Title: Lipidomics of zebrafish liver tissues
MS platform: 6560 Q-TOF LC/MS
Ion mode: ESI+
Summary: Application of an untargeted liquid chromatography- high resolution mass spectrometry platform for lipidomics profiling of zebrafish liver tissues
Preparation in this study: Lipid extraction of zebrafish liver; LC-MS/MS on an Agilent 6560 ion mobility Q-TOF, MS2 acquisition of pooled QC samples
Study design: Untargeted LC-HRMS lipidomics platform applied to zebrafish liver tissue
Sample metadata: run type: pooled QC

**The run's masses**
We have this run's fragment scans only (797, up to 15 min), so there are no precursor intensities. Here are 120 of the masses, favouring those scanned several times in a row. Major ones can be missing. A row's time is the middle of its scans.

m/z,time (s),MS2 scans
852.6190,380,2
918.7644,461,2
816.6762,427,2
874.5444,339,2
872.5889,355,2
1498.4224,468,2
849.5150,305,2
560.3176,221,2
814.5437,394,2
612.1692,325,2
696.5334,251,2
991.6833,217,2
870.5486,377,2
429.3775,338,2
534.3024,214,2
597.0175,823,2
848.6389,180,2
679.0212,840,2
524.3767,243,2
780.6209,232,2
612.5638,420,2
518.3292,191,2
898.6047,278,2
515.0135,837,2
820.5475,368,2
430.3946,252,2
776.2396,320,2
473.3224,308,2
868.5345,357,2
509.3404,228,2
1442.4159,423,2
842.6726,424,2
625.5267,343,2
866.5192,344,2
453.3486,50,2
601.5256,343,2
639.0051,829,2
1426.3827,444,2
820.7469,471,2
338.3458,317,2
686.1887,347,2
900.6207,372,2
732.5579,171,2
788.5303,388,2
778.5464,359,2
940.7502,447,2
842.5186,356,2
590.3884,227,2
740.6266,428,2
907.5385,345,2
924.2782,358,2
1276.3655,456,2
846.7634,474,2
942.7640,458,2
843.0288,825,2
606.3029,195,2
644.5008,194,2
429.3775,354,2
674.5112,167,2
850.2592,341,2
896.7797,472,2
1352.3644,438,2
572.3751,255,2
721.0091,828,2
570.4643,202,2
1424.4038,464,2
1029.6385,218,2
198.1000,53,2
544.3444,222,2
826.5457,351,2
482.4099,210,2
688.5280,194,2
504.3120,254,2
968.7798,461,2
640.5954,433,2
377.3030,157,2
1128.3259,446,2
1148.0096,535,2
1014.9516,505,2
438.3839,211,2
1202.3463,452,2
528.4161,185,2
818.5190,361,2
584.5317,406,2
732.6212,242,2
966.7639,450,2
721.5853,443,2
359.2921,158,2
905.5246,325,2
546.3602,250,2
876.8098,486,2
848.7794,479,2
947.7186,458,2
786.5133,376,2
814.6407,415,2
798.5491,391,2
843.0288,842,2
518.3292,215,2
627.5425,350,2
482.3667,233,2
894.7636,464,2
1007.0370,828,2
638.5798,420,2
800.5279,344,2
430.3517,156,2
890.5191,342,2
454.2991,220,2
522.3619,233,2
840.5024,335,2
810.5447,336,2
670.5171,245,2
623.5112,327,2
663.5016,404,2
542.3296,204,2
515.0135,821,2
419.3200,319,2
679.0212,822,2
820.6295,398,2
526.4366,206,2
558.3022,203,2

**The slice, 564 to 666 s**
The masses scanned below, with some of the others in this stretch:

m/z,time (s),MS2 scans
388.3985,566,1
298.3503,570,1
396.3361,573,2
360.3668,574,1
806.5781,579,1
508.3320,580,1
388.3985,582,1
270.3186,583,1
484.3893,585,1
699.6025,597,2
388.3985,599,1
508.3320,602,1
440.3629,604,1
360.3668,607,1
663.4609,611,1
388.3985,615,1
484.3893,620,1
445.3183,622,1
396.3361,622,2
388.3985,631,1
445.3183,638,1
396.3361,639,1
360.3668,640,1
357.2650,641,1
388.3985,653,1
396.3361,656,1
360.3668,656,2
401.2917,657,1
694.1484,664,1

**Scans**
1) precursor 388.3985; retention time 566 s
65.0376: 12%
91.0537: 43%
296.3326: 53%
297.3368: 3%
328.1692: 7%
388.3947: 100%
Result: [M]+ of C27H50N: N-Benzyldimethylstearyl ammonium, CCCCCCCCCCCCCCCCCC[N+](C)(C)Cc1ccccc1, or an isomer much like it. (p = 0.95). Likely class: Benzene and substituted derivatives.
Peak formulas, by exact mass: 65.0376 C5H5+ | 91.0537 C7H7+ | 296.3326 C20H42N+ (loss of C7H8) | 388.3947 precursor

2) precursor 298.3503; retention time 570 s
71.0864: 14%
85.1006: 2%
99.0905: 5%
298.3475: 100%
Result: Ion formula probably C20H44N+. (p = 0.60). Likely class: Organonitrogen compounds.
Peak formulas, by exact mass: 71.0864 C5H11+ | 85.1006 C6H13+ | 298.3475 precursor

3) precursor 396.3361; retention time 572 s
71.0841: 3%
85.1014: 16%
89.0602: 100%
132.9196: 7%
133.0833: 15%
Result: C20H46NO6+; most likely C20H42O6 as [M+NH4]+. No structure assigned. (p = 0.95). Likely class: Organooxygen compounds.
Ranked candidates for C20H42O6 [M+NH4]+: 2-[2-[2-[2-(2-decoxyethoxy)ethoxy]ethoxy]ethoxy]ethanol, CCCCCCCCCCOCCOCCOCCOCCOCCO 14% | CCCCCCCCC(C)OCCOCCOCCOCCOCCO 13% | CCCCCCC(C)CCOCCOCCOCCOCCOCCO 4% | CCCCCCCC(CC)OCCOCCOCCOCCOCCO 3% | something else 66%
Peak formulas, by exact mass: 85.1014 C6H13+ | 89.0602 C4H9O2+

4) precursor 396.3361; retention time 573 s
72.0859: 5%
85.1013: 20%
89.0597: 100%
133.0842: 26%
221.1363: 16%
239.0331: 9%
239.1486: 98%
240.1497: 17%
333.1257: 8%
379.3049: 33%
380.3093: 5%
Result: C20H46NO6+; most likely C20H42O6 as [M+NH4]+. No structure assigned. (p = 0.96). Likely class: Organooxygen compounds.
Ranked candidates for C20H42O6 [M+NH4]+: 2-[2-[2-[2-(2-decoxyethoxy)ethoxy]ethoxy]ethoxy]ethanol, CCCCCCCCCCOCCOCCOCCOCCOCCO 54% | CCCCC(C)CCCCOCCOCCOCCOCCOCCO 6% | CCCCCC(CCC)COCCOCCOCCOCCOCCO 4% | something else 36%
Peak formulas, by exact mass: 85.1013 C6H13+ | 89.0597 C4H9O2+ | 239.1486 C10H23O6+ (loss of C10H23N) | 379.3049 C20H43O6+ (loss of NH3)

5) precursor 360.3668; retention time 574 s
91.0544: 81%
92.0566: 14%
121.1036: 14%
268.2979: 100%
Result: [M]+ of C25H46N: Cetalkonium, CCCCCCCCCCCCCCCC[N+](C)(C)Cc1ccccc1, or an isomer much like it. (p = 0.95). Likely class: Benzene and substituted derivatives.
Peak formulas, by exact mass: 91.0544 C7H7+ | 268.2979 C18H38N+ (loss of C7H8)

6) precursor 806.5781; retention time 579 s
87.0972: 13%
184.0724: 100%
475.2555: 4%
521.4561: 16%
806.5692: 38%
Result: C46H81NO8P+; most likely C46H80NO8P as [M+H]+. No structure assigned. (p = 0.84). Likely class: Glycerophospholipids.
Peak formulas, by exact mass: 184.0724 C5H15NO4P+ | 521.4561 C33H61O4+ | 806.5692 precursor

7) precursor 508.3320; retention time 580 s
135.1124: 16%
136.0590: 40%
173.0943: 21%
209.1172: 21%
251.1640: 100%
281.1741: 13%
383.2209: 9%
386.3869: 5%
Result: C28H46NO7+; most likely C28H42O7 as [M+NH4]+. No structure assigned. (p = 0.92). Likely class: Benzene and substituted derivatives. A better scan would help confirm this.
Ranked candidates for C28H42O7 [M+NH4]+: COCC(C)OCC(O)COc1ccc(C(C)(C)c2ccc(OCC(O)COC(C)C)cc2)cc1 (in silico) 14% | something else 86%
Peak formulas, by exact mass: 209.1172 C12H17O3+ | 251.1640 C15H23O3+ | 281.1741 C16H25O4+

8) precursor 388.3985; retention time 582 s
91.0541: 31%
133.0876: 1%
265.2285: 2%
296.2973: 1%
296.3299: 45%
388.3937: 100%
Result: [M]+ of C27H50N: N-Benzyldimethylstearyl ammonium, CCCCCCCCCCCCCCCCCC[N+](C)(C)Cc1ccccc1, or an isomer much like it. (p = 0.97). Likely class: Benzene and substituted derivatives.
Peak formulas, by exact mass: 91.0541 C7H7+ | 296.3299 C20H42N+ (loss of C7H8) | 388.3937 precursor

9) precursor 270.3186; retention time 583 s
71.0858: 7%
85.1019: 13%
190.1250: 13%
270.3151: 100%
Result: Ion formula C18H40N+; adduct and structure open. (p = 0.99). Likely class: Organonitrogen compounds.
Peak formulas, by exact mass: 71.0858 C5H11+ (loss of C13H29N) | 85.1019 C6H13+ (loss of C12H27N) | 270.3151 precursor

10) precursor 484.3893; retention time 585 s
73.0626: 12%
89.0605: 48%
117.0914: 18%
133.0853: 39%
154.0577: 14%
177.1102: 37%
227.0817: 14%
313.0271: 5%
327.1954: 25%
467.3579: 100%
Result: Tentatively CCCCCCCCCCOCCOCCOCCOCCOCCOCCOCCO or a related isomer (C24H50O8, [M+NH4]+). (p = 0.52). Likely class: Organooxygen compounds.
Ranked candidates for C24H50O8 [M+NH4]+: CCCCCCCCCCOCCOCCOCCOCCOCCOCCOCCO 33% | CC(C)CCCCCCCOCCOCCOCCOCCOCCOCCOCCO 6% | something else 61%
Peak formulas, by exact mass: 89.0605 C4H9O2+ | 117.0914 C6H13O2+ | 133.0853 C6H13O3+ | 467.3579 C24H51O8+ (loss of NH3)

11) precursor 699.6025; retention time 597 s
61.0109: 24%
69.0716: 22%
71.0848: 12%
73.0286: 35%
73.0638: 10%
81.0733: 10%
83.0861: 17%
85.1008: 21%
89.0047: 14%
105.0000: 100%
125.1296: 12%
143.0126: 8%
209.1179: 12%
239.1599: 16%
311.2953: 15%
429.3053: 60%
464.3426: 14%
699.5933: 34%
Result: Ion formula probably C42H83O5S+. A better scan would help confirm this. (p = 0.73).
Ranked candidates for C42H82O5S [M+H]+: octadecyl 3-(3-octadecoxy-3-oxopropyl)sulfinylpropanoate, CCCCCCCCCCCCCCCCCCOC(=O)CCS(=O)CCC(=O)OCCCCCCCCCCCCCCCCCC 24% | something else 76%
Peak formulas, by exact mass: 61.0109 C2H5S+ | 71.0848 C5H11+ | 73.0286 C3H5O2+ | 73.0638 C4H9O+ | 83.0861 C6H11+ | 85.1008 C6H13+ | 89.0047 C3H5OS+ | 105.0000 C3H5O2S+ | 209.1179 C12H17O3+ | 311.2953 C20H39O2+ | 429.3053 C24H45O4S+ | 699.5933 precursor

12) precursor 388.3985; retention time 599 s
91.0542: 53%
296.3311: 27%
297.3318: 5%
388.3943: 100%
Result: [M]+ of C27H50N: N-Benzyldimethylstearyl ammonium, CCCCCCCCCCCCCCCCCC[N+](C)(C)Cc1ccccc1, or an isomer much like it. (p = 0.97). Likely class: Benzene and substituted derivatives.
Peak formulas, by exact mass: 91.0542 C7H7+ | 296.3311 C20H42N+ (loss of C7H8) | 388.3943 precursor

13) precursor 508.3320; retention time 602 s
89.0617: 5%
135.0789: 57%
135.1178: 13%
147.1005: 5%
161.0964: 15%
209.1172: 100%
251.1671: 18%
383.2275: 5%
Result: C28H46NO7+; most likely C28H42O7 as [M+NH4]+. No structure assigned. (p = 0.90). Likely class: Benzene and substituted derivatives.
Peak formulas, by exact mass: 135.1178 C10H15+ | 147.1005 C7H15O3+ | 161.0964 C11H13O+ | 209.1172 C12H17O3+ | 251.1671 C18H21N+•

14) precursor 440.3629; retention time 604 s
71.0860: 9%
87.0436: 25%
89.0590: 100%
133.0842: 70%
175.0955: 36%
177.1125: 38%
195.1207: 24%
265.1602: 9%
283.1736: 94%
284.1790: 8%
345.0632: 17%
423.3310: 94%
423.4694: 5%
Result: Tentatively CCCCCCCCCCOCCOCCOCCOCCOCCOCCO or a related isomer (C22H46O7, [M+NH4]+). (p = 0.50). Likely class: Organooxygen compounds.
Ranked candidates for C22H46O7 [M+NH4]+: CCCCCCCCCCOCCOCCOCCOCCOCCOCCO 42% | CCCCCCCCC(C)OCCOCCOCCOCCOCCOCCO (in silico) 5% | CCCCCC(CCC)COCCOCCOCCOCCOCCOCCO 5% | something else 48%
Peak formulas, by exact mass: 71.0860 C5H11+ | 87.0436 C4H7O2+ | 89.0590 C4H9O2+ | 175.0955 C8H15O4+ | 177.1125 C8H17O4+ | 283.1736 C12H27O7+ (loss of C10H23N) | 423.3310 C22H47O7+ (loss of NH3)

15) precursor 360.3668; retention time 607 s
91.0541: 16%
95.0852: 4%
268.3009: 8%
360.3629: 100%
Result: [M]+ of C25H46N: Cetalkonium, CCCCCCCCCCCCCCCC[N+](C)(C)Cc1ccccc1, or an isomer much like it. (p = 0.92). Likely class: Benzene and substituted derivatives.
Peak formulas, by exact mass: 91.0541 C7H7+ | 95.0852 C7H11+ | 268.3009 C18H38N+ (loss of C7H8) | 360.3629 precursor

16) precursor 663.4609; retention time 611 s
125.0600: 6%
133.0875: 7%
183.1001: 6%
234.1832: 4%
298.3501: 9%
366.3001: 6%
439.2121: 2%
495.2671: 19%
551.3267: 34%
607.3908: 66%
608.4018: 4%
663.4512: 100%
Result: Likely Tris(2,4-di-tert-butylphenyl)phosphate, CC(C)(C)c1ccc(OP(=O)(Oc2ccc(C(C)(C)C)cc2C(C)(C)C)Oc2ccc(C(C)(C)C)cc2C(C)(C)C)c(C(C)(C)C)c1 or a close isomer (C42H63O4P, [M+H]+). (p = 0.75). Likely class: Organic phosphoric acids and derivatives.
Ranked candidates for C42H63O4P [M+H]+: Tris(2,4-di-tert-butylphenyl)phosphate, CC(C)(C)c1ccc(OP(=O)(Oc2ccc(C(C)(C)C)cc2C(C)(C)C)Oc2ccc(C(C)(C)C)cc2C(C)(C)C)c(C(C)(C)C)c1 37% | something else 63%
Peak formulas, by exact mass: 495.2671 C30H40O4P+ (loss of C12H24) | 551.3267 C34H48O4P+ (loss of C8H16) | 607.3908 C38H56O4P+ (loss of C4H8) | 663.4512 precursor

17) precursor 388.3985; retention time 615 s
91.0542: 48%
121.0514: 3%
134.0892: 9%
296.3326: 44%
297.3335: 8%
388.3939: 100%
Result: [M]+ of C27H50N: N-Benzyldimethylstearyl ammonium, CCCCCCCCCCCCCCCCCC[N+](C)(C)Cc1ccccc1, or an isomer much like it. (p = 0.96). Likely class: Benzene and substituted derivatives.
Peak formulas, by exact mass: 91.0542 C7H7+ | 296.3326 C20H42N+ (loss of C7H8) | 388.3939 precursor

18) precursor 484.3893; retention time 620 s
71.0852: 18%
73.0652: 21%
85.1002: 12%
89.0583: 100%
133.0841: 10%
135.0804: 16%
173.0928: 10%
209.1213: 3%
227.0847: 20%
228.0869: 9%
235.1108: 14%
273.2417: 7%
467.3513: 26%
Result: C24H54NO8+; most likely C24H50O8 as [M+NH4]+. No structure assigned.

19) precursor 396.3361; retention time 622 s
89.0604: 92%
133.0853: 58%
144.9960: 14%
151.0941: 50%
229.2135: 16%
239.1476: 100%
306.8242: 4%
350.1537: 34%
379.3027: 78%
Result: C20H46NO6+; most likely C20H42O6 as [M+NH4]+. No structure assigned. (p = 0.96). Likely class: Organooxygen compounds.
Ranked candidates for C20H42O6 [M+NH4]+: 2-[2-[2-[2-(2-decoxyethoxy)ethoxy]ethoxy]ethoxy]ethanol, CCCCCCCCCCOCCOCCOCCOCCOCCO 54% | CCCCC(C)CCCCOCCOCCOCCOCCOCCO 6% | CCCCCC(CCC)COCCOCCOCCOCCOCCO 4% | something else 36%
Peak formulas, by exact mass: 89.0604 C4H9O2+ | 133.0853 C6H13O3+ | 239.1476 C10H23O6+ (loss of C10H23N) | 379.3027 C20H43O6+ (loss of NH3)

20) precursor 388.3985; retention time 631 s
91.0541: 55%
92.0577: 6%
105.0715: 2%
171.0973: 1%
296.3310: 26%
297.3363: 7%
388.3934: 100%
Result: [M]+ of C27H50N: N-Benzyldimethylstearyl ammonium, CCCCCCCCCCCCCCCCCC[N+](C)(C)Cc1ccccc1, or an isomer much like it. (p = 0.96). Likely class: Benzene and substituted derivatives.
Peak formulas, by exact mass: 91.0541 C7H7+ | 296.3310 C20H42N+ (loss of C7H8) | 388.3934 precursor

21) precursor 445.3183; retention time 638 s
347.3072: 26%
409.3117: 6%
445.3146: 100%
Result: Ion formula C22H46NaO7+; adduct and structure open. This ion alone may not settle the call.

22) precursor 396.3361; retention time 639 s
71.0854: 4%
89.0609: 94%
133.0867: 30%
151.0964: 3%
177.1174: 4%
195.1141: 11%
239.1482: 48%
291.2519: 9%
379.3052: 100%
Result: C20H46NO6+; most likely C20H42O6 as [M+NH4]+. No structure assigned. (p = 0.97). Likely class: Organooxygen compounds.
Ranked candidates for C20H42O6 [M+NH4]+: 2-[2-[2-[2-(2-decoxyethoxy)ethoxy]ethoxy]ethoxy]ethanol, CCCCCCCCCCOCCOCCOCCOCCOCCO 55% | CCCCC(C)CCCCOCCOCCOCCOCCOCCO 6% | CCCCCC(CCC)COCCOCCOCCOCCOCCO 4% | something else 35%
Peak formulas, by exact mass: 71.0854 C5H11+ | 133.0867 C6H13O3+ | 239.1482 C10H23O6+ (loss of C10H23N) | 291.2519 C16H35O4+ (loss of C4H11NO2) | 379.3052 C20H43O6+ (loss of NH3)

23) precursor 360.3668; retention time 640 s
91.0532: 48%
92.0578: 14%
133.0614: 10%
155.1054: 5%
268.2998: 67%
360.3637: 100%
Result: Ion formula C25H46N+; adduct and structure open. (p = 1.00). Likely class: Benzene and substituted derivatives.
Peak formulas, by exact mass: 91.0532 C7H7+ | 268.2998 C18H38N+ (loss of C7H8) | 360.3637 precursor

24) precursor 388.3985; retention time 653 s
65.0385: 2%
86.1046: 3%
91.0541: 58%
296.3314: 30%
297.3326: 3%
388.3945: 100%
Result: [M]+ of C27H50N: N-Benzyldimethylstearyl ammonium, CCCCCCCCCCCCCCCCCC[N+](C)(C)Cc1ccccc1, or an isomer much like it. (p = 0.96). Likely class: Benzene and substituted derivatives.
Peak formulas, by exact mass: 91.0541 C7H7+ | 296.3314 C20H42N+ (loss of C7H8) | 388.3945 precursor

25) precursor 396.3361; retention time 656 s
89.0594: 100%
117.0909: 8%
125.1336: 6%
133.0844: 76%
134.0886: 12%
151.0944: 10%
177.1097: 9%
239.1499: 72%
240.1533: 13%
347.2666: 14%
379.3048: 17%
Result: C20H46NO6+; most likely C20H42O6 as [M+NH4]+. No structure assigned. (p = 0.97). Likely class: Organooxygen compounds.
Ranked candidates for C20H42O6 [M+NH4]+: 2-[2-[2-[2-(2-decoxyethoxy)ethoxy]ethoxy]ethoxy]ethanol, CCCCCCCCCCOCCOCCOCCOCCOCCO 55% | CCCCC(C)CCCCOCCOCCOCCOCCOCCO 6% | CCCCCC(CCC)COCCOCCOCCOCCOCCO 4% | something else 35%
Peak formulas, by exact mass: 89.0594 C4H9O2+ | 117.0909 C6H13O2+ | 239.1499 C10H23O6+ (loss of C10H23N) | 379.3048 C20H43O6+ (loss of NH3)

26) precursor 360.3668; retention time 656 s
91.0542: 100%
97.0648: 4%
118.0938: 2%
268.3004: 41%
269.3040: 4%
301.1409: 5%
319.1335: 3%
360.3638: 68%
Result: [M]+ of C25H46N: Cetalkonium, CCCCCCCCCCCCCCCC[N+](C)(C)Cc1ccccc1, or an isomer much like it. (p = 0.94). Likely class: Benzene and substituted derivatives.
Peak formulas, by exact mass: 91.0542 C7H7+ | 268.3004 C18H38N+ (loss of C7H8) | 360.3638 precursor

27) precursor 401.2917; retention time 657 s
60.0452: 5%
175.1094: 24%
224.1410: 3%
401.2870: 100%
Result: Tentatively 2-[2-[2-[2-(2-decoxyethoxy)ethoxy]ethoxy]ethoxy]ethanol, CCCCCCCCCCOCCOCCOCCOCCOCCO or a related isomer (C20H42O6, [M+Na]+). (p = 0.52) Likely class: Organooxygen compounds. This ion alone may not settle the call.

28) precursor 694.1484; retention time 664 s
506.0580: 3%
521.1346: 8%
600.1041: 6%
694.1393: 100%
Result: C36H31N3O6P3+; most likely C36H30N3O6P3 as [M+H]+. No structure assigned. (p = 0.74).
Ranked candidates for C36H30N3O6P3 [M+H]+: c1ccc(OP2(Oc3ccccc3)=NP(Oc3ccccc3)(Oc3ccccc3)=NP(Oc3ccccc3)(Oc3ccccc3)=N2)cc1 48% | something else 52%
Peak formulas, by exact mass: 600.1041 C35H25NO3P3+ (loss of CH6N2O3) | 694.1393 precursor

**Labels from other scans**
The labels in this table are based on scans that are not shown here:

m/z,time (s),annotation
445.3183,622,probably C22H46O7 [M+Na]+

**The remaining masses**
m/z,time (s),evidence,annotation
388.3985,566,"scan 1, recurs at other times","N-Benzyldimethylstearyl ammonium or an isomer, C27H50N [M]+, usually a lab contaminant (perhaps background, or a peak's tail)"
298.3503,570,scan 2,tentatively C20H44N+
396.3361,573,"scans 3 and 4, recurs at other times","probably C20H42O6 [M+NH4]+ (perhaps background, or a peak's tail)"
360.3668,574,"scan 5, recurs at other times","Cetalkonium or an isomer, C25H46N [M]+, usually a lab contaminant (perhaps background, or a peak's tail)"
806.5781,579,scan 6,probably C46H80NO8P [M+H]+
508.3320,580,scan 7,probably C28H42O7 [M+NH4]+
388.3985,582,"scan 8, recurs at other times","N-Benzyldimethylstearyl ammonium or an isomer, C27H50N [M]+, usually a lab contaminant (perhaps background, or a peak's tail)"
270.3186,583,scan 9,C18H40N+
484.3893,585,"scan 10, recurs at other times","tentatively CCCCCCCCCCOCCOCCOCCOCCOCCOCCOCCO or an isomer, C24H50O8 [M+NH4]+, usually a lab contaminant (perhaps background, or a peak's tail)"
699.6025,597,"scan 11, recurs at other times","tentatively C42H83O5S+ (perhaps background, or a peak's tail)"
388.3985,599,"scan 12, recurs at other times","N-Benzyldimethylstearyl ammonium or an isomer, C27H50N [M]+, usually a lab contaminant (perhaps background, or a peak's tail)"
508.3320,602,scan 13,probably C28H42O7 [M+NH4]+
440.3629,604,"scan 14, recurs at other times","tentatively CCCCCCCCCCOCCOCCOCCOCCOCCOCCO or an isomer, C22H46O7 [M+NH4]+, usually a lab contaminant (perhaps background, or a peak's tail)"
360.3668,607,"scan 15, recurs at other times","Cetalkonium or an isomer, C25H46N [M]+, usually a lab contaminant (perhaps background, or a peak's tail)"
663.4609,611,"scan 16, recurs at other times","likely Tris(2,4-di-tert-butylphenyl)phosphate or an isomer, C42H63O4P [M+H]+, usually a lab contaminant (perhaps background, or a peak's tail)"
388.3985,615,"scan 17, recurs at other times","N-Benzyldimethylstearyl ammonium or an isomer, C27H50N [M]+, usually a lab contaminant (perhaps background, or a peak's tail)"
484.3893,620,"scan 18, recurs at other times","probably C24H50O8 [M+NH4]+ (perhaps background, or a peak's tail)"
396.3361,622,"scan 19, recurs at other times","probably C20H42O6 [M+NH4]+ (perhaps background, or a peak's tail)"
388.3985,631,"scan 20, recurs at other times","N-Benzyldimethylstearyl ammonium or an isomer, C27H50N [M]+, usually a lab contaminant (perhaps background, or a peak's tail)"
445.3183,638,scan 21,probably C22H46NaO7+
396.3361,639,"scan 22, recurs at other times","probably C20H42O6 [M+NH4]+ (perhaps background, or a peak's tail)"
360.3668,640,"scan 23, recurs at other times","C25H46N+ (perhaps background, or a peak's tail)"
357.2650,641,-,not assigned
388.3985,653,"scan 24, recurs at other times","N-Benzyldimethylstearyl ammonium or an isomer, C27H50N [M]+, usually a lab contaminant (perhaps background, or a peak's tail)"
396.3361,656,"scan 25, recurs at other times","probably C20H42O6 [M+NH4]+ (perhaps background, or a peak's tail)"
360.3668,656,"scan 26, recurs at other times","Cetalkonium or an isomer, C25H46N [M]+, usually a lab contaminant (perhaps background, or a peak's tail)"
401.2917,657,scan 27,"tentatively 2-[2-[2-[2-(2-decoxyethoxy)ethoxy]ethoxy]ethoxy]ethanol or an isomer, C20H42O6 [M+Na]+, usually a lab contaminant"
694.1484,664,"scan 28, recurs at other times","probably C36H30N3O6P3 [M+H]+ (perhaps background, or a peak's tail)"